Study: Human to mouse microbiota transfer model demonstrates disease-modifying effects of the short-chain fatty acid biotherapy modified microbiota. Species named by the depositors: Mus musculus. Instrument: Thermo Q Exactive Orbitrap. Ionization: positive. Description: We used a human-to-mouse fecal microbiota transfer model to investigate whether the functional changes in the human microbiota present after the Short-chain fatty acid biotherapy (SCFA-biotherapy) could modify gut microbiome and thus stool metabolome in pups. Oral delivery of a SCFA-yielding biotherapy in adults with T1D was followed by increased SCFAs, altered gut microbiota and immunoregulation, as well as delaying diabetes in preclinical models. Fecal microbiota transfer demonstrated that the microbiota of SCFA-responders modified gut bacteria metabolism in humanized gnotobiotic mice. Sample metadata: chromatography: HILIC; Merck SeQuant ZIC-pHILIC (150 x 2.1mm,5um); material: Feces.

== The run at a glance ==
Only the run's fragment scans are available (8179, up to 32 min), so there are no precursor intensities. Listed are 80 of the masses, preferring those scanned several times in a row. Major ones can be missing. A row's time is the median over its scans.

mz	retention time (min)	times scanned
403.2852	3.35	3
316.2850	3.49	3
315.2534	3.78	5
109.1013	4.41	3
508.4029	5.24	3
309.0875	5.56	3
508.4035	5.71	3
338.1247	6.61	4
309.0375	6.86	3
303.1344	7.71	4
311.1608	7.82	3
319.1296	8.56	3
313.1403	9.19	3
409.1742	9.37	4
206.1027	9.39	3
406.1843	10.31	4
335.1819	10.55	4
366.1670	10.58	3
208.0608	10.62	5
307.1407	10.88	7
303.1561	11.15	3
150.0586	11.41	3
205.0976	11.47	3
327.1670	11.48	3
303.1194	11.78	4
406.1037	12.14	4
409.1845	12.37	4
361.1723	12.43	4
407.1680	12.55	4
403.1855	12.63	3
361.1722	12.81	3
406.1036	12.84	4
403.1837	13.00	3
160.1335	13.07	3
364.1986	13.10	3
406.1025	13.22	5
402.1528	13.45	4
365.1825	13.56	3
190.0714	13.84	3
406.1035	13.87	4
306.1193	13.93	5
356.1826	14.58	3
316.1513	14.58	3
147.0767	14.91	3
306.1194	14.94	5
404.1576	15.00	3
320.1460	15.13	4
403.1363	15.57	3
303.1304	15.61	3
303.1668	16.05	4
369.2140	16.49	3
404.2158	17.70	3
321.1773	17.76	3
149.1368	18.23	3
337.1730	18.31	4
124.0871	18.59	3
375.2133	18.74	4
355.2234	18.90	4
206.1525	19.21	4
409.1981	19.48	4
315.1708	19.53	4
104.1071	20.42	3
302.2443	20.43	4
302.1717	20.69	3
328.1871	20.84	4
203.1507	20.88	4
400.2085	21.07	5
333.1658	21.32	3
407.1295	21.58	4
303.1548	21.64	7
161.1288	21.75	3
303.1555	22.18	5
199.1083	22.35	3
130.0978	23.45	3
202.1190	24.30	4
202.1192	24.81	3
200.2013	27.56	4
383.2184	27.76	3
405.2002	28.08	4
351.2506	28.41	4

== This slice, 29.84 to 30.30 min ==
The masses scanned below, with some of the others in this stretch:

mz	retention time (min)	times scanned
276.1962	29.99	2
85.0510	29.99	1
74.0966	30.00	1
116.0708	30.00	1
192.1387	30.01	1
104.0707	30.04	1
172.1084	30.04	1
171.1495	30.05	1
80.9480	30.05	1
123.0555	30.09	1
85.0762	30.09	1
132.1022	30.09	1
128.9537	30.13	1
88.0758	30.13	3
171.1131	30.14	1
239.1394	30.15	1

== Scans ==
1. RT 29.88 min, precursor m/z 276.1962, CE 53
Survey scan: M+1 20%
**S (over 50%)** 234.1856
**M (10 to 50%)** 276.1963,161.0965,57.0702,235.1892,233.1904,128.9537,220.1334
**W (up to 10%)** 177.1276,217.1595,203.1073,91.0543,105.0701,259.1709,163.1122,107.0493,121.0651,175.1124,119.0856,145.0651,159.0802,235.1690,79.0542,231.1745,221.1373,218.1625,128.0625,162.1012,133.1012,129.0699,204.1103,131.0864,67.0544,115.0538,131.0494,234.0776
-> Ion C17H26NO2+, likely [M+H]+ of C17H25NO2; structure open.
Peaks:
57.0702 = C4H9+
91.0543 = C7H7+
105.0701 = C8H9+
161.0965 = C11H13O+
177.1276 = C12H17O+ (loss of C5H9NO)
203.1073 = C13H15O2+ (loss of C4H11N)
217.1595 = C15H21O+ (loss of C2H5NO)
220.1334 = C13H18NO2+ (loss of C4H8)
233.1904 = C16H25O+ (loss of HNCO)
234.1856 = C15H24NO+ (loss of C2H2O)
276.1963 = C17H26NO2+ precursor

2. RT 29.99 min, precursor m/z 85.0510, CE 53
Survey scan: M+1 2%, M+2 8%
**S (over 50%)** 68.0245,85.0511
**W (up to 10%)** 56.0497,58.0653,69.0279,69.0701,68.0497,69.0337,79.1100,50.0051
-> Ion C2H5N4+, likely [M+H]+ of C2H4N4; structure open.
Chance of each structure for C2H4N4 [M+H]+:
0.22 Cyanoguanidine, N#CNC(=N)N
0.05 4-imino-1H-diazet-3-amine, N=C1NN=C1N
0.03 1,3-diazete-2,4-diamine, NC1=NC(N)=N1
0.70 not listed

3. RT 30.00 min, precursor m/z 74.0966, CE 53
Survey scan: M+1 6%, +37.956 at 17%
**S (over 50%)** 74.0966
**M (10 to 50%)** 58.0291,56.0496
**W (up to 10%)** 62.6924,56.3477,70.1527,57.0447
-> Ion formula C4H12N+; adduct and structure open.

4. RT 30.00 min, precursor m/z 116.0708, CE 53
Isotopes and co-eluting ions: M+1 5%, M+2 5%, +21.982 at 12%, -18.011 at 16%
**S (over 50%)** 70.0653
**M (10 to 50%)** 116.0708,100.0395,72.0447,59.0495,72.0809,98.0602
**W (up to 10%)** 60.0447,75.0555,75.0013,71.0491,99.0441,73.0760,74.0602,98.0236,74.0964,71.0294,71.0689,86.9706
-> Ion formula C5H10NO2+; adduct and structure open.
Peaks:
59.0495 = C3H7O+ (loss of C2H3NO)
60.0447 = C2H6NO+ (loss of C3H4O)
70.0653 = C4H8N+ (loss of CH2O2)
71.0491 = C4H7O+ (loss of CH3NO)
72.0447 = C3H6NO+ (loss of C2H4O)
72.0809 = C4H10N+ (loss of CO2)
74.0602 = C3H8NO+ (loss of C2H2O)
98.0602 = C5H8NO+ (loss of H2O)
99.0441 = C5H7O2+ (loss of NH3)
100.0395 = C4H6NO2+ (loss of CH4)
116.0708 = C5H10NO2+ precursor
Chance of each structure for C5H9NO2 [M+H]+:
0.22 Proline, O=C(O)C1CCCN1
0.78 not listed

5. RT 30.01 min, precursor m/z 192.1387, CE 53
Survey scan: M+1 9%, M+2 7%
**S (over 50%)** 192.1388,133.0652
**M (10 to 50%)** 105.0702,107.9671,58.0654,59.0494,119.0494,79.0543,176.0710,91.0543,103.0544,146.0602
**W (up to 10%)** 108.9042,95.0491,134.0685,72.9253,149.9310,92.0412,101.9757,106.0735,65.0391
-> Ion formula C12H18NO+; adduct and structure open.
Peaks:
58.0654 = C3H8N+
59.0494 = C3H7O+
65.0391 = C5H5+
79.0543 = C6H7+
91.0543 = C7H7+
95.0491 = C6H7O+ (loss of C6H11N)
103.0544 = C8H7+ (loss of C4H11NO)
105.0702 = C8H9+ (loss of C4H9NO)
119.0494 = C8H7O+ (loss of C4H11N)
133.0652 = C9H9O+ (loss of C3H9N)
192.1388 = C12H18NO+ precursor

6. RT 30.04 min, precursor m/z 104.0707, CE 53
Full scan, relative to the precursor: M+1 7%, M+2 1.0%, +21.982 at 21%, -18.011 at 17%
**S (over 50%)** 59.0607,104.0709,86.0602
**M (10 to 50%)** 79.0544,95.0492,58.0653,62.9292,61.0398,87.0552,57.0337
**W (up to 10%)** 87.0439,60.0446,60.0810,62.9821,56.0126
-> Ion C4H10NO2+, likely [M+H]+ of C4H9NO2; structure open.

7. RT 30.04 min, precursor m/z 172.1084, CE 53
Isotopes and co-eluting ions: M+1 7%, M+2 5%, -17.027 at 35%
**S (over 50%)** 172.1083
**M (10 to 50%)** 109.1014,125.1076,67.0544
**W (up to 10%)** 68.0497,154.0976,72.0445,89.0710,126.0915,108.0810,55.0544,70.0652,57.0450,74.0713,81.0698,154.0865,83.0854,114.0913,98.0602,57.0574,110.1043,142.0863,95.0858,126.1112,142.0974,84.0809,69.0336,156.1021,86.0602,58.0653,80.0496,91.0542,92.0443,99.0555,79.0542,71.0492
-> Ion formula probably C7H14N3O2+.
Peaks:
55.0544 = C4H7+
57.0450 = C2H5N2+
58.0653 = C3H8N+
67.0544 = C5H7+
68.0497 = C4H6N+
69.0336 = C4H5O+
70.0652 = C4H8N+
71.0492 = C4H7O+
72.0445 = C3H6NO+
79.0542 = C6H7+ (loss of CH7N3O2)
80.0496 = C5H6N+ (loss of C2H8N2O2)
81.0698 = C6H9+ (loss of CH5N3O2)
83.0854 = C6H11+ (loss of CH3N3O2)
84.0809 = C5H10N+ (loss of C2H4N2O2)
86.0602 = C4H8NO+ (loss of C3H6N2O)
89.0710 = C3H9N2O+ (loss of C4H5NO)
98.0602 = C5H8NO+ (loss of C2H6N2O)
99.0555 = C4H7N2O+ (loss of C3H7NO)
114.0913 = C6H12NO+ (loss of CH2N2O)
142.0974 = C6H12N3O+ (loss of CH2O)
154.0976 = C7H12N3O+ (loss of H2O)
172.1083 = C7H14N3O2+ precursor

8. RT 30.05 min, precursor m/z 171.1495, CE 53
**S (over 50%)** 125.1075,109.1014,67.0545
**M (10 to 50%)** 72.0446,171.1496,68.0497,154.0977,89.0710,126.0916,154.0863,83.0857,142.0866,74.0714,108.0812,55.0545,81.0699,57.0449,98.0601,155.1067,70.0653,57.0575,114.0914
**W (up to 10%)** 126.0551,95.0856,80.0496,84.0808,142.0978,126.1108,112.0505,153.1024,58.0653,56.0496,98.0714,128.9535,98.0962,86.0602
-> Ion C9H19N2O+, likely [M+H]+ of C9H18N2O; structure open. The spectrum may be mixed.
Peaks:
55.0545 = C4H7+
56.0496 = C3H6N+
57.0449 = C2H5N2+
58.0653 = C3H8N+
67.0545 = C5H7+
68.0497 = C4H6N+
70.0653 = C4H8N+
72.0446 = C3H6NO+ (loss of C6H13N)
80.0496 = C5H6N+
81.0699 = C6H9+ (loss of C3H10N2O)
83.0857 = C6H11+ (loss of C3H8N2O)
84.0808 = C5H10N+ (loss of C4H9NO)
86.0602 = C4H8NO+ (loss of C5H11N)
89.0710 = C3H9N2O+ (loss of C6H10)
95.0856 = C7H11+ (loss of C2H8N2O)
98.0601 = C5H8NO+ (loss of C4H11N)
98.0962 = C6H12N+ (loss of C3H7NO)
108.0812 = C7H10N+
109.1014 = C8H13+ (loss of CH6N2O)
114.0914 = C6H12NO+ (loss of C3H7N)
125.1075 = C7H13N2+ (loss of C2H6O)
126.0916 = C7H12NO+ (loss of C2H7N)
171.1496 = C9H19N2O+ precursor

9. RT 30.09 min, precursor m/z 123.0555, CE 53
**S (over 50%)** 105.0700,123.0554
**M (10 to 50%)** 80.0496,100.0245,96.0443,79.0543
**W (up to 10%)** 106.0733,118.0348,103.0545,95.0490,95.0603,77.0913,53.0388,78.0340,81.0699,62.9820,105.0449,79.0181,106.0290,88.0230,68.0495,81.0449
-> Ion formula probably C6H7N2O+. This spectrum alone may not be enough to confirm it. The spectrum may be mixed.

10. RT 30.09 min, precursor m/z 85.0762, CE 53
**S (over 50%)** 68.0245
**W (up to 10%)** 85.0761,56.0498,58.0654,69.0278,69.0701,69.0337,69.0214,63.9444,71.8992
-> Ion C4H9N2+, likely [M+H]+ of C4H8N2; structure open. The spectrum may be mixed.

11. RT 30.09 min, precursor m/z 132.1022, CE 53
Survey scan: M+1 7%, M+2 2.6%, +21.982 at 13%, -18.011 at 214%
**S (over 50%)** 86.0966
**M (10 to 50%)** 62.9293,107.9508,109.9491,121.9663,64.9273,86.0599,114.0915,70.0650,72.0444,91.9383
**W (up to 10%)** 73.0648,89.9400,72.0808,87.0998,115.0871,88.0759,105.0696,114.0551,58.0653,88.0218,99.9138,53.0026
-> Ion formula C6H14NO2+; adduct and structure open.
Peaks:
58.0653 = C3H8N+ (loss of C3H6O2)
70.0650 = C4H8N+ (loss of C2H6O2)
72.0444 = C3H6NO+ (loss of C3H8O)
72.0808 = C4H10N+ (loss of C2H4O2)
73.0648 = C4H9O+ (loss of C2H5NO)
86.0599 = C4H8NO+ (loss of C2H6O)
86.0966 = C5H12N+ (loss of CH2O2)
88.0759 = C4H10NO+ (loss of C2H4O)
114.0915 = C6H12NO+ (loss of H2O)
Chance of each structure for C6H13NO2 [M+H]+:
0.13 Isoleucine, CCC(C)C(N)C(=O)O
0.87 not listed

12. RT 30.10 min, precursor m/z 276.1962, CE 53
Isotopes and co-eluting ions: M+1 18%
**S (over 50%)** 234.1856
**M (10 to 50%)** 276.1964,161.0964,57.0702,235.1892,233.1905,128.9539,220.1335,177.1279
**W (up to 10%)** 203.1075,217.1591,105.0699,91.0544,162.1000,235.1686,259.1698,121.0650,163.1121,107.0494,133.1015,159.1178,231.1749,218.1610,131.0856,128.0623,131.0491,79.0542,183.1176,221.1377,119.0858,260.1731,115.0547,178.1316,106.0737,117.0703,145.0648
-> Ion formula C17H26NO2+; adduct and structure open.
Peaks:
57.0702 = C4H9+
91.0544 = C7H7+
105.0699 = C8H9+
161.0964 = C11H13O+
177.1279 = C12H17O+ (loss of C5H9NO)
203.1075 = C13H15O2+ (loss of C4H11N)
217.1591 = C15H21O+ (loss of C2H5NO)
220.1335 = C13H18NO2+ (loss of C4H8)
233.1905 = C16H25O+ (loss of HNCO)
234.1856 = C15H24NO+ (loss of C2H2O)
276.1964 = C17H26NO2+ precursor
Chance of each structure for C17H25NO2 [M+H]+:
0.10 CC(C)(C)c1cc(C2CC(=O)N2)cc(C(C)(C)C)c1O (in silico)
0.03 3-(3,5-ditert-butyl-2-hydroxyphenyl)prop-2-enamide, CC(C)(C)c1cc(C=CC(N)=O)c(O)c(C(C)(C)C)c1
0.87 not listed

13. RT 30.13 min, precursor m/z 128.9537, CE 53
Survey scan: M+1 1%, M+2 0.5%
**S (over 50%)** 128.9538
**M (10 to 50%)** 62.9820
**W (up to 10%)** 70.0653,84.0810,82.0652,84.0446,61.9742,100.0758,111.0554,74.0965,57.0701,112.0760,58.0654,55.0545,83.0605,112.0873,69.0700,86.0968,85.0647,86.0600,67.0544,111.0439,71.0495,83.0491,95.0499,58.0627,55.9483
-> No formula scored well. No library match.

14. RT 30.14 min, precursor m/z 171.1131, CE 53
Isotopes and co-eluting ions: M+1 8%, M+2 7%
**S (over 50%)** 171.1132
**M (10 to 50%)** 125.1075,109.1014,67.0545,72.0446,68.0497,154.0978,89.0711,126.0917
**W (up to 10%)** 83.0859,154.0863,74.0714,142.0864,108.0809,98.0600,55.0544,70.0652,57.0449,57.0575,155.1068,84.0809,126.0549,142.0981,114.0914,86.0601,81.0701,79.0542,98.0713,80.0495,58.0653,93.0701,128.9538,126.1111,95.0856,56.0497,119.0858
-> Ion formula C8H15N2O2+; adduct and structure open.
Peaks:
55.0544 = C4H7+
56.0497 = C3H6N+
57.0449 = C2H5N2+
58.0653 = C3H8N+
67.0545 = C5H7+
68.0497 = C4H6N+
70.0652 = C4H8N+
72.0446 = C3H6NO+ (loss of C5H9NO)
79.0542 = C6H7+ (loss of C2H8N2O2)
80.0495 = C5H6N+ (loss of C3H9NO2)
81.0701 = C6H9+ (loss of C2H6N2O2)
83.0859 = C6H11+ (loss of C2H4N2O2)
84.0809 = C5H10N+ (loss of C3H5NO2)
86.0601 = C4H8NO+ (loss of C4H7NO)
89.0711 = C3H9N2O+ (loss of C5H6O)
93.0701 = C7H9+ (loss of CH6N2O2)
95.0856 = C7H11+ (loss of CH4N2O2)
98.0600 = C5H8NO+ (loss of C3H7NO)
108.0809 = C7H10N+ (loss of CH5NO2)
114.0914 = C6H12NO+ (loss of C2H3NO)
125.1075 = C7H13N2+ (loss of CH2O2)
126.0549 = C6H8NO2+ (loss of C2H7N)
126.0917 = C7H12NO+ (loss of CH3NO)
142.0864 = C7H12NO2+ (loss of CH3N)
154.0863 = C8H12NO2+ (loss of NH3)
171.1132 = C8H15N2O2+ precursor

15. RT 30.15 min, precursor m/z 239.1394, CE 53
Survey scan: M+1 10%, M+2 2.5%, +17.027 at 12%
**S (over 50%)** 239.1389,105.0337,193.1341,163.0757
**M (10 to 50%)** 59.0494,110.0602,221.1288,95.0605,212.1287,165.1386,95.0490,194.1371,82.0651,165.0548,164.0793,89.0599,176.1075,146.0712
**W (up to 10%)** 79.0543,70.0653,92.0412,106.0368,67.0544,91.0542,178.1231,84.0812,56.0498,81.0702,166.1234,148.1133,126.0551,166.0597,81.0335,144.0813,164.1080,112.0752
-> Ion formula C12H19N2O3+; adduct and structure open.
Peaks:
56.0498 = C3H6N+
59.0494 = C3H7O+
67.0544 = C5H7+
70.0653 = C4H8N+
79.0543 = C6H7+
81.0335 = C5H5O+
81.0702 = C6H9+
82.0651 = C5H8N+
84.0812 = C5H10N+
91.0542 = C7H7+
95.0490 = C6H7O+
95.0605 = C5H7N2+
105.0337 = C7H5O+
110.0602 = C6H8NO+
112.0752 = C6H10NO+
126.0551 = C6H8NO2+
144.0813 = C10H10N+
148.1133 = C10H14N+ (loss of C2H5NO3)
163.0757 = C10H11O2+ (loss of C2H8N2O)
164.1080 = C10H14NO+ (loss of C2H5NO2)
165.0548 = C9H9O3+ (loss of C3H10N2)
165.1386 = C10H17N2+ (loss of C2H2O3)
166.1234 = C10H16NO+ (loss of C2H3NO2)
176.1075 = C11H14NO+ (loss of CH5NO2)
178.1231 = C11H16NO+ (loss of CH3NO2)
193.1341 = C11H17N2O+ (loss of CH2O2)
212.1287 = C11H18NO3+ (loss of HCN)
221.1288 = C12H17N2O2+ (loss of H2O)
239.1389 = C12H19N2O3+ precursor

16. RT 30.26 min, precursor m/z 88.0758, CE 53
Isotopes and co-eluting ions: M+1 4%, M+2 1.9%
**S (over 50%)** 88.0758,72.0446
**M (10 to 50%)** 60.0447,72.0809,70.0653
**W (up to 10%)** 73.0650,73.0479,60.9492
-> Ion formula probably C4H10NO+. This spectrum alone may not be enough to confirm it.
Peaks:
60.0447 = C2H6NO+ (loss of C2H4)
70.0653 = C4H8N+ (loss of H2O)
72.0446 = C3H6NO+ (loss of CH4)
88.0758 = C4H10NO+ precursor
Chance of each structure for C4H9NO [M+H]+:
0.11 Butyramide, CCCC(N)=O
0.09 Dimethylacetamide, CC(=O)N(C)C
0.04 Isobutyramide, CC(C)C(N)=O
0.04 3-aminobut-3-en-1-ol, C=C(N)CCO
0.72 not listed

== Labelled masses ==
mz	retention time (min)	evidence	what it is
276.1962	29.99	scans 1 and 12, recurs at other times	probably C17H25NO2 [M+H]+ (perhaps background, or a peak's tail)
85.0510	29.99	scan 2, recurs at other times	probably C2H4N4 [M+H]+ (perhaps background, or a peak's tail)
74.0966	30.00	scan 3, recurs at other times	probably C4H12N+ (perhaps background, or a peak's tail)
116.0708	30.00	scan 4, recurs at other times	C5H10NO2+ (perhaps background, or a peak's tail)
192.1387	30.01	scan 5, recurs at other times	C12H18NO+ (perhaps background, or a peak's tail)
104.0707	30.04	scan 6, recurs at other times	probably C4H9NO2 [M+H]+ (perhaps background, or a peak's tail)
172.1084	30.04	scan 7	tentatively C7H14N3O2+
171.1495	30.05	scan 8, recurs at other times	probably C9H18N2O [M+H]+ (the spectrum may be mixed) (perhaps background, or a peak's tail)
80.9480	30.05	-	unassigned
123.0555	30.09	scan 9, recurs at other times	tentatively C6H7N2O+ (the spectrum may be mixed) (perhaps background, or a peak's tail)
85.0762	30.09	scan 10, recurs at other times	probably C4H8N2 [M+H]+ (the spectrum may be mixed) (perhaps background, or a peak's tail)
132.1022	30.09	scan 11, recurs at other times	C6H14NO2+ (perhaps background, or a peak's tail)
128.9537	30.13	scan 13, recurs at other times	unassigned (perhaps background, or a peak's tail)
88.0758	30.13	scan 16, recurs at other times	tentatively C4H10NO+ (perhaps background, or a peak's tail)
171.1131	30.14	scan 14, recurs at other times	C8H15N2O2+ (perhaps background, or a peak's tail)
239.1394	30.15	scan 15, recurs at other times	C12H19N2O3+ (perhaps background, or a peak's tail)